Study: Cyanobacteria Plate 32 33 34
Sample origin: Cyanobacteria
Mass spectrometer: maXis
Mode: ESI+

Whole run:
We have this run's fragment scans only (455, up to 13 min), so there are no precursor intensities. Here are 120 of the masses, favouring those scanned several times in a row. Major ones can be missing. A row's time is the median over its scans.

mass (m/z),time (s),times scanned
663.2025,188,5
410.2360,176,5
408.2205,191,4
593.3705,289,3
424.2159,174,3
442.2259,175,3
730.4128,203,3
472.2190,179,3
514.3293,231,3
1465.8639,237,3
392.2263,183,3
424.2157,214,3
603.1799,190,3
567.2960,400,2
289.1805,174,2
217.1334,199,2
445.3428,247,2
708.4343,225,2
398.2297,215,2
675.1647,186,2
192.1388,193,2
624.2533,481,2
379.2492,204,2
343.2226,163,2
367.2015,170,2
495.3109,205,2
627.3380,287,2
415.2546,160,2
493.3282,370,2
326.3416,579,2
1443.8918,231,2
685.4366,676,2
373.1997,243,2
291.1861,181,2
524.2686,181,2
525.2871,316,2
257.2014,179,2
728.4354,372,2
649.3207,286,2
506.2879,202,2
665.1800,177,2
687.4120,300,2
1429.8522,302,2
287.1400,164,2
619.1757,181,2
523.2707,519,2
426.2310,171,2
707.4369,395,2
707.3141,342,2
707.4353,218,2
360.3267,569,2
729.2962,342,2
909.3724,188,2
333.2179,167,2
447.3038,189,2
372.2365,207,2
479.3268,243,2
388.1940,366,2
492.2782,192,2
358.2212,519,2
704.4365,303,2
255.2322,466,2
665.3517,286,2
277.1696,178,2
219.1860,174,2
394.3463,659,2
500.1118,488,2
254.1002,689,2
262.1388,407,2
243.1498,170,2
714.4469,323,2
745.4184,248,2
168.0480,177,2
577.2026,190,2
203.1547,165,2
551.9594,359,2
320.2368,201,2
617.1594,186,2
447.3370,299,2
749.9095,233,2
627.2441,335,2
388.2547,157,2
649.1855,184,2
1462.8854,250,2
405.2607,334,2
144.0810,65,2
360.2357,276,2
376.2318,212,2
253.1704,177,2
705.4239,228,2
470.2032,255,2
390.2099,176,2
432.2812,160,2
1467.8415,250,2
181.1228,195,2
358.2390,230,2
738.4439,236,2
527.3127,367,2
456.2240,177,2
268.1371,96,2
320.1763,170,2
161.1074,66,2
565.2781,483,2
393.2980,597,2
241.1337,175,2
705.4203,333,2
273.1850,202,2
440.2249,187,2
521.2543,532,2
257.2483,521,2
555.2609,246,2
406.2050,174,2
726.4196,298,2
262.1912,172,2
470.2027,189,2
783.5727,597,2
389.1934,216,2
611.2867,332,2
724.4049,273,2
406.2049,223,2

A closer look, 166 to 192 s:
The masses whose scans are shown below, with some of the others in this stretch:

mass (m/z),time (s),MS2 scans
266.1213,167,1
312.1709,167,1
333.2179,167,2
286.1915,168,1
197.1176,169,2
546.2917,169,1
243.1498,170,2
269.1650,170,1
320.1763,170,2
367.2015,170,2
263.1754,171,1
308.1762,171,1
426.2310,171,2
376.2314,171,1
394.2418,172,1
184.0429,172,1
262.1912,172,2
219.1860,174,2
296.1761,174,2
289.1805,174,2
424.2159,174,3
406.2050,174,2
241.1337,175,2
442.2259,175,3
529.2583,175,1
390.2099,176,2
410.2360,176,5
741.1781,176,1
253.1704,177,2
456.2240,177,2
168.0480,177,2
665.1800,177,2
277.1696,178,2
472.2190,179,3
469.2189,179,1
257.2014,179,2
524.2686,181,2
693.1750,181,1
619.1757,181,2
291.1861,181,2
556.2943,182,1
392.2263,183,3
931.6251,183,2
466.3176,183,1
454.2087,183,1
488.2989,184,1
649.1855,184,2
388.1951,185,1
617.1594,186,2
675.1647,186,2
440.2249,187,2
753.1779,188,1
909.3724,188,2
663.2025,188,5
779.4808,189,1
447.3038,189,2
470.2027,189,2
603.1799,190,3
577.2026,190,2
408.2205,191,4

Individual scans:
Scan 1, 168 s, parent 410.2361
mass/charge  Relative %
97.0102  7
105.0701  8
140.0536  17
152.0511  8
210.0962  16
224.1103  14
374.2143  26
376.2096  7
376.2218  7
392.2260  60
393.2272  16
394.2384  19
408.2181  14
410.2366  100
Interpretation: Ion formula probably C22H36NO4S+.
Fragment ions: m/z 410.2366 C22H36NO4S+ (precursor); m/z 392.2260 C22H34NO3S+; m/z 374.2143 C22H32NO2S+; m/z 224.1103 C12H18NOS+; m/z 140.0536 C7H10NS+; m/z 105.0701 C8H9+; m/z 97.0102 C5H5S+

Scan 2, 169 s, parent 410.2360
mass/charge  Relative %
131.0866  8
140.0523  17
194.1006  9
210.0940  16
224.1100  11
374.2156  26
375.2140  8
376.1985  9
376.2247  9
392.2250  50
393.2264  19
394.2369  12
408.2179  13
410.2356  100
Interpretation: Ion C22H36NO4S+, likely [M+H]+ of C22H35NO4S; structure open.
Fragment ions: m/z 410.2356 C22H36NO4S+ (precursor); m/z 392.2250 C22H34NO3S+; m/z 374.2156 C22H32NO2S+; m/z 224.1100 C12H18NOS+; m/z 210.0940 C11H16NOS+; m/z 194.1006 C11H16NS+; m/z 140.0523 C7H10NS+

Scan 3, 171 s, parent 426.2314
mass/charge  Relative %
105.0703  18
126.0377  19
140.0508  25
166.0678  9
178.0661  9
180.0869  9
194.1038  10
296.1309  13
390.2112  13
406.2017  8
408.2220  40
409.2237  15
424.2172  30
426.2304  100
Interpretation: Ion formula probably C22H36NO5S+.
Fragment ions: m/z 426.2304 C22H36NO5S+ (precursor); m/z 408.2220 C22H34NO4S+; m/z 390.2112 C22H32NO3S+; m/z 296.1309 C15H22NO3S+; m/z 180.0869 C6H14NO5+; m/z 166.0678 C9H12NS+; m/z 126.0377 C6H8NS+; m/z 105.0703 C8H9+

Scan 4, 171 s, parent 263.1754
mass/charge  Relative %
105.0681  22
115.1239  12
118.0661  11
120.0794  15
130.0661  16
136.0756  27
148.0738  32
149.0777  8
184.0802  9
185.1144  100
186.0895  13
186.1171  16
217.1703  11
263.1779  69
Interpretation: Mass differences fit CH2O2 to 217.1703. By mass alone: 130.0661 C9H8N+, 118.0661 C8H8N+, 115.1239 C6H15N2+. Commonly read as 130.0661 (indole methylene), though other structures fit.

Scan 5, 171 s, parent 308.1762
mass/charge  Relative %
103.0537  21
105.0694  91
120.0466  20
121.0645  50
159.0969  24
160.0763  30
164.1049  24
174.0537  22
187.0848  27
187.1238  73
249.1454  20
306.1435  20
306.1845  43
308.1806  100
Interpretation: Ion C19H22N3O+, likely [M+H]+ of C19H21N3O; structure open.

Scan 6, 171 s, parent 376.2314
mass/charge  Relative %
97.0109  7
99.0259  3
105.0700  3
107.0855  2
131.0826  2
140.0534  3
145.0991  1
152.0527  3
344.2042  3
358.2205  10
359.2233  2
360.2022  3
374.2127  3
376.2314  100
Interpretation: Mass differences fit H2O to 358.2205, CH4O to 344.2042. By mass alone: 107.0855 C8H11+, 105.0700 C8H9+. Formula candidates: C22H34NO2S+, score 0.43.

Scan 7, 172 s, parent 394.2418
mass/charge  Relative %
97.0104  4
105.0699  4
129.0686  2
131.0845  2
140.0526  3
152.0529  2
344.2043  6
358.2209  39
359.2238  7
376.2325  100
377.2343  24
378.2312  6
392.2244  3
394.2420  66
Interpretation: Mass differences fit H2O to 376.2325, 2 H2O to 358.2209. Formula candidates: C22H36NO3S+, score 0.55. Assuming C22H36NO3S+: fragments: 376.2325 C22H34NO2S+, 358.2209 C22H32NOS+, 344.2043 C21H30NOS+, 105.0699 C8H9+, 97.0104 C5H5S+.

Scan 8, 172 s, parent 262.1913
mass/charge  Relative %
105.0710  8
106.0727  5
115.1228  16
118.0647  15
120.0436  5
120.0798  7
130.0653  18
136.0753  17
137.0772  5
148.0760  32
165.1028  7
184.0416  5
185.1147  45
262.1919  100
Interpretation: By mass alone: 130.0653 C9H8N+, 118.0647 C8H8N+, 115.1228 C6H15N2+. Commonly read as 130.0653 (indole methylene), though other structures fit.

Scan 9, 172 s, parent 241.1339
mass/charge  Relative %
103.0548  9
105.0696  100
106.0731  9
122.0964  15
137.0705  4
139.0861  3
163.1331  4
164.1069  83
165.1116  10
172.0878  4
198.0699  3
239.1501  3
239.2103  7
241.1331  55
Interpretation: Ion C15H17N2O+, likely [M+H]+ of C15H16N2O; structure open.
Fragment ions: m/z 241.1331 C15H17N2O+ (precursor); m/z 164.1069 C10H14NO+; m/z 122.0964 C8H12N+; m/z 105.0696 C8H9+; m/z 103.0548 C8H7+

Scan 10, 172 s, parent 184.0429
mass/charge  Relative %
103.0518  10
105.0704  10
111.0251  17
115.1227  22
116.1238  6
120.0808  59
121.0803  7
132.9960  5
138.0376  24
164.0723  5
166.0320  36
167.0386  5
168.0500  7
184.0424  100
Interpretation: Ion C8H10NO2S+, likely [M+H]+ of C8H9NO2S; structure open.
Fragment ions: m/z 184.0424 C8H10NO2S+ (precursor); m/z 166.0320 C8H8NOS+; m/z 138.0376 C7H8NS+; m/z 120.0808 C8H10N+; m/z 105.0704 C8H9+

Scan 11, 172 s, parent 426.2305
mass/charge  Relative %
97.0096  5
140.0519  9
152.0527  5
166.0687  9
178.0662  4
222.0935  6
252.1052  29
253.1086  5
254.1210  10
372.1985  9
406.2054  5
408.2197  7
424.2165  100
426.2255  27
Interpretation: Formula candidates: C22H36NO5S+, score 0.80. Assuming C22H36NO5S+: fragments: 408.2197 C22H34NO4S+, 372.1985 C22H30NO2S+, 254.1210 C13H20NO2S+, 252.1052 C13H18NO2S+, 222.0935 C12H16NOS+, 166.0687 C9H12NS+, 152.0527 C8H10NS+, 140.0519 C7H10NS+, 97.0096 C5H5S+.

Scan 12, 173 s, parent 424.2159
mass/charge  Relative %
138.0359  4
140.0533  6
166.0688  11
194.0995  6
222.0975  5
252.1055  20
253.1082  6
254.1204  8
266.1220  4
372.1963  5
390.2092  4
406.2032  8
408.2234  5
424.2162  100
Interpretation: Mass differences fit H2O to 406.2032. Formula candidates: C22H34NO5S+, score 0.63. If right, neutral C22H33NO5S, [M+H]+. Assuming C22H34NO5S+: assigned ions: 406.2032 C22H32NO4S+, 266.1220 C14H20NO2S+, 254.1204 C13H20NO2S+, 252.1055 C13H18NO2S+, 194.0995 C11H16NS+, 166.0688 C9H12NS+, 140.0533 C7H10NS+.

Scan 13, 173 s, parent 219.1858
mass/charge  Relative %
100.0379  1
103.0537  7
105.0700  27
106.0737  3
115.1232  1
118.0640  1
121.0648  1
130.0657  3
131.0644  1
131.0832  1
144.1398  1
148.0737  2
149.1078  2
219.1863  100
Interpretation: Ion C14H23N2+, likely [M+H]+ of C14H22N2; structure open. Likely class: Benzene and substituted derivatives.
Fragment ions: m/z 219.1863 C14H23N2+ (precursor); m/z 149.1078 C9H13N2+; m/z 105.0700 C8H9+; m/z 103.0537 C8H7+

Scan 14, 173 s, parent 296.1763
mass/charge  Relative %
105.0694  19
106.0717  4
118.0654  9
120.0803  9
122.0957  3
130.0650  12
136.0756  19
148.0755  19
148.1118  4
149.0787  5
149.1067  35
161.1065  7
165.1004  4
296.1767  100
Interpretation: Ion C18H22N3O+, likely [M+H]+ of C18H21N3O; structure open.
Fragment ions: m/z 296.1767 C18H22N3O+ (precursor); m/z 161.1065 C10H13N2+; m/z 149.1067 C9H13N2+; m/z 148.1118 C10H14N+; m/z 148.0755 C9H10NO+; m/z 136.0756 C8H10NO+; m/z 130.0650 C9H8N+; m/z 122.0957 C8H12N+; m/z 120.0803 C8H10N+; m/z 118.0654 C8H8N+; m/z 105.0694 C8H9+

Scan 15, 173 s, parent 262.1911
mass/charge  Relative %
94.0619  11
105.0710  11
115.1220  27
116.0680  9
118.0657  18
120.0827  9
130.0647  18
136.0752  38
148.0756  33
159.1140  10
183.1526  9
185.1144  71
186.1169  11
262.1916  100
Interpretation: By mass alone: 130.0647 C9H8N+, 118.0657 C8H8N+, 115.1220 C6H15N2+. Commonly read as 130.0647 (indole methylene), though other structures fit.

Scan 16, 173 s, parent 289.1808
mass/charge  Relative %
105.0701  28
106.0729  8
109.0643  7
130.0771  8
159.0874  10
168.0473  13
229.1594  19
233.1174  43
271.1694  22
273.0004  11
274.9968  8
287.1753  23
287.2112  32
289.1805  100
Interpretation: The ion is C18H25O3+.

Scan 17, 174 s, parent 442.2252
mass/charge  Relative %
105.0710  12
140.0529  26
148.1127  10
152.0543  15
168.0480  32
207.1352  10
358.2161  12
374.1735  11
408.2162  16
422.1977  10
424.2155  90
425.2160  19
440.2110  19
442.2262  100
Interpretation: Mass differences fit H2O to 424.2155. By mass alone: 148.1127 C10H14N+.

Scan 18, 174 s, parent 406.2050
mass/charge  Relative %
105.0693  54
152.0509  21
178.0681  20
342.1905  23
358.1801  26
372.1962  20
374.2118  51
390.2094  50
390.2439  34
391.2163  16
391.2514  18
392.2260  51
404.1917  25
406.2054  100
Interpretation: By mass alone: 105.0693 C8H9+.

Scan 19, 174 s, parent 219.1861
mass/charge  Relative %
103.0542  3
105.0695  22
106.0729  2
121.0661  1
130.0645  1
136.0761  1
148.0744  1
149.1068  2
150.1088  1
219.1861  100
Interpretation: Ion C14H23N2+, likely [M+H]+ of C14H22N2; structure open. Likely class: Benzene and substituted derivatives.
Fragment ions: m/z 219.1861 C14H23N2+ (precursor); m/z 149.1068 C9H13N2+; m/z 105.0695 C8H9+; m/z 103.0542 C8H7+

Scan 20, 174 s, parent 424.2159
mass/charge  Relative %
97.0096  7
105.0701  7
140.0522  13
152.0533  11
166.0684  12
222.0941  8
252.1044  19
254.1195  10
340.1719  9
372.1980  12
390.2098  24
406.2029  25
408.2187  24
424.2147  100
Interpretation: Mass differences fit H2O to 406.2029. Formula candidates: C22H34NO5S+, score 0.89. If right, neutral C22H33NO5S, [M+H]+. Assuming C22H34NO5S+: assigned product ions: 406.2029 C22H32NO4S+, 340.1719 C21H26NOS+, 254.1195 C13H20NO2S+, 252.1044 C13H18NO2S+, 222.0941 C12H16NOS+, 166.0684 C9H12NS+, 152.0533 C8H10NS+, 140.0522 C7H10NS+, 105.0701 C8H9+, 97.0096 C5H5S+.

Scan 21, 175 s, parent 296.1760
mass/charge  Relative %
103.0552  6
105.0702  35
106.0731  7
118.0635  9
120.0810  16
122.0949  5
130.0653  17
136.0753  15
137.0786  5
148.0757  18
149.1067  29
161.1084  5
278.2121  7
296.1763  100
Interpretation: Ion C18H22N3O+, likely [M+H]+ of C18H21N3O; structure open.
Fragment ions: m/z 296.1763 C18H22N3O+ (precursor); m/z 161.1084 C10H13N2+; m/z 149.1067 C9H13N2+; m/z 148.0757 C9H10NO+; m/z 136.0753 C8H10NO+; m/z 130.0653 C9H8N+; m/z 120.0810 C8H10N+; m/z 105.0702 C8H9+; m/z 103.0552 C8H7+

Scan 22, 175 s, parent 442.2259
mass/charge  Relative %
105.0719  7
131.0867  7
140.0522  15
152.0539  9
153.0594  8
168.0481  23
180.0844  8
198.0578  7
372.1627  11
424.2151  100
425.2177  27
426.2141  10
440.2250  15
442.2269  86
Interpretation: Ion formula probably C22H36NO6S+.
Fragment ions: m/z 424.2151 C22H34NO5S+; m/z 372.1627 C21H26NO3S+; m/z 198.0578 C9H12NO2S+; m/z 180.0844 C10H14NS+; m/z 168.0481 C8H10NOS+; m/z 140.0522 C7H10NS+

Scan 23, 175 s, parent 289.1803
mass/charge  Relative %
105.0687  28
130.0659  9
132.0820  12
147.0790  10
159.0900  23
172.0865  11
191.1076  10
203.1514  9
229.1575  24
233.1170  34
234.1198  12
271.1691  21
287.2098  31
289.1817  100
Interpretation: The ion is C18H25O3+.

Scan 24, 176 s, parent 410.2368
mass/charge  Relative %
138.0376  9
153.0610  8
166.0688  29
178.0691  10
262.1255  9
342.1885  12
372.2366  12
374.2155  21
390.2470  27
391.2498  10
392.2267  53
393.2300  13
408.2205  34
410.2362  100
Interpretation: Ion formula probably C22H36NO4S+.
Fragment ions: m/z 410.2362 C22H36NO4S+ (precursor); m/z 392.2267 C22H34NO3S+; m/z 374.2155 C22H32NO2S+; m/z 342.1885 C21H28NOS+; m/z 262.1255 C15H20NOS+; m/z 178.0691 C10H12NS+; m/z 166.0688 C9H12NS+; m/z 153.0610 C8H11NS+•; m/z 138.0376 C7H8NS+

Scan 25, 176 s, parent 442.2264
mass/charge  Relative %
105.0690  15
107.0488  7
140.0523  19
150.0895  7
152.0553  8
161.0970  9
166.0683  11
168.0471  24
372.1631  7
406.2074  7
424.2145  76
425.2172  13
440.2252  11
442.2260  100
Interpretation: Mass differences fit H2O to 424.2145. Formula candidates: C22H36NO6S+, score 0.64. Assuming C22H36NO6S+: assigned ions: 424.2145 C22H34NO5S+, 372.1631 C21H26NO3S+, 168.0471 C8H10NOS+, 166.0683 C9H12NS+, 161.0970 C11H13O+, 152.0553 C4H10NO5+, 140.0523 C7H10NS+, 107.0488 C7H7O+, 105.0690 C8H9+.

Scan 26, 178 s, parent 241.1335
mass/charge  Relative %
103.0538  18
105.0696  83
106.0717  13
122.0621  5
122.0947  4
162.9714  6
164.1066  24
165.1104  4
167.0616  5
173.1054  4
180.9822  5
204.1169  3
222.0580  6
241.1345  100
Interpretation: Formula candidates: C15H17N2O+, score 0.71. If right, neutral C15H16N2O, [M+H]+. Assuming C15H17N2O+: fragments: 164.1066 C10H14NO+, 105.0696 C8H9+, 103.0538 C8H7+.

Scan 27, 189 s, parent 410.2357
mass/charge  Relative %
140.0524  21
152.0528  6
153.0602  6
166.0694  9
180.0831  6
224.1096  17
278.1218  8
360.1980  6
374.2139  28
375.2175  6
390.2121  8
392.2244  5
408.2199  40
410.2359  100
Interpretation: Ion formula probably C22H36NO4S+.
Fragment ions: m/z 410.2359 C22H36NO4S+ (precursor); m/z 392.2244 C22H34NO3S+; m/z 374.2139 C22H32NO2S+; m/z 360.1980 C21H30NO2S+; m/z 278.1218 C15H20NO2S+; m/z 224.1096 C12H18NOS+; m/z 180.0831 C10H14NS+; m/z 166.0694 C9H12NS+; m/z 153.0602 C8H11NS+•; m/z 152.0528 C8H10NS+; m/z 140.0524 C7H10NS+

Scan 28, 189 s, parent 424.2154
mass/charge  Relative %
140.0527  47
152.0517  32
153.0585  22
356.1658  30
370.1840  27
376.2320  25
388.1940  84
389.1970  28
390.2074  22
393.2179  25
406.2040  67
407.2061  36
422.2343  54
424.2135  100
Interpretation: Mass differences fit H2O to 406.2040, 2 H2O to 388.1940, 3 H2O to 370.1840.

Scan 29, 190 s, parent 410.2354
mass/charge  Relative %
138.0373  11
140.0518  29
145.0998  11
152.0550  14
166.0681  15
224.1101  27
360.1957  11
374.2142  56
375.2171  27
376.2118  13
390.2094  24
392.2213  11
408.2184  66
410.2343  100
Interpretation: Ion formula probably C22H36NO4S+.

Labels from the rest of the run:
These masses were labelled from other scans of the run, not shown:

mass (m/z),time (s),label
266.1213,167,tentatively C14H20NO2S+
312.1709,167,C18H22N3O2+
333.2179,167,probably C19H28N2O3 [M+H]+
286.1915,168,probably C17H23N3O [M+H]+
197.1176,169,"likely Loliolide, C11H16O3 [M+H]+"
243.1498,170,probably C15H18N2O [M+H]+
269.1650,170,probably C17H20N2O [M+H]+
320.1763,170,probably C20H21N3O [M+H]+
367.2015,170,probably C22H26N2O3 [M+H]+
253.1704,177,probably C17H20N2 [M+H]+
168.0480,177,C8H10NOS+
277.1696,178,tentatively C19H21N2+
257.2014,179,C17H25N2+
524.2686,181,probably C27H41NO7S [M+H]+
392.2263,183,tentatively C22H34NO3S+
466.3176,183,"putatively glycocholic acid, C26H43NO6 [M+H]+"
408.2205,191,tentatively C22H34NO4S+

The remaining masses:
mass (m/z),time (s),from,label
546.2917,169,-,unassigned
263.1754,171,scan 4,unassigned
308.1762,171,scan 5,probably C19H21N3O [M+H]+
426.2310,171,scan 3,tentatively C22H36NO5S+
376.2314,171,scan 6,unassigned
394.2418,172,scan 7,unassigned
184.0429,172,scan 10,probably C8H9NO2S [M+H]+
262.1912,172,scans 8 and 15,unassigned
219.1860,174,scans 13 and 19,probably C14H22N2 [M+H]+
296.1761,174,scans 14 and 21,probably C18H21N3O [M+H]+
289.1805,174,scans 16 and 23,probably C18H25O3+
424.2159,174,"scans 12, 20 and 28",unassigned
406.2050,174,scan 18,unassigned
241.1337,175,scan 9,probably C15H16N2O [M+H]+
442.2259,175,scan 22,tentatively C22H36NO6S+
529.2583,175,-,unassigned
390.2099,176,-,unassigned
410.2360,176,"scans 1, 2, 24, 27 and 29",probably C22H35NO4S [M+H]+
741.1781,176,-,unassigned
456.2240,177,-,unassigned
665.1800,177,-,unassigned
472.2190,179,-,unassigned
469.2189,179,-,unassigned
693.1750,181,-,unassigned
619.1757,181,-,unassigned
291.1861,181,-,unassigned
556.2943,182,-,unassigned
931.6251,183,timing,probably [2M+H]+ of the molecule that gives 466.3176 (putatively glycocholic acid)
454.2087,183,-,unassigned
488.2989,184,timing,probably [M+Na]+ of the molecule that gives 466.3176 (putatively glycocholic acid)
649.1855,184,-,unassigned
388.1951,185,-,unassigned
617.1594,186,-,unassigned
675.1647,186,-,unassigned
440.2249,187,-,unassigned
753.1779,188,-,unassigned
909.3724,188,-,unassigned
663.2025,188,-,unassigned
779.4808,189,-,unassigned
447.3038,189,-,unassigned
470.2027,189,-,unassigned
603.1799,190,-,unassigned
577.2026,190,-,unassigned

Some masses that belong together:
- At 183 s, 3 masses probably come from one molecule, putatively glycocholic acid (C26H43NO6): 466.3176 [M+H]+, 488.2989 [M+Na]+ and 931.6251 [2M+H]+.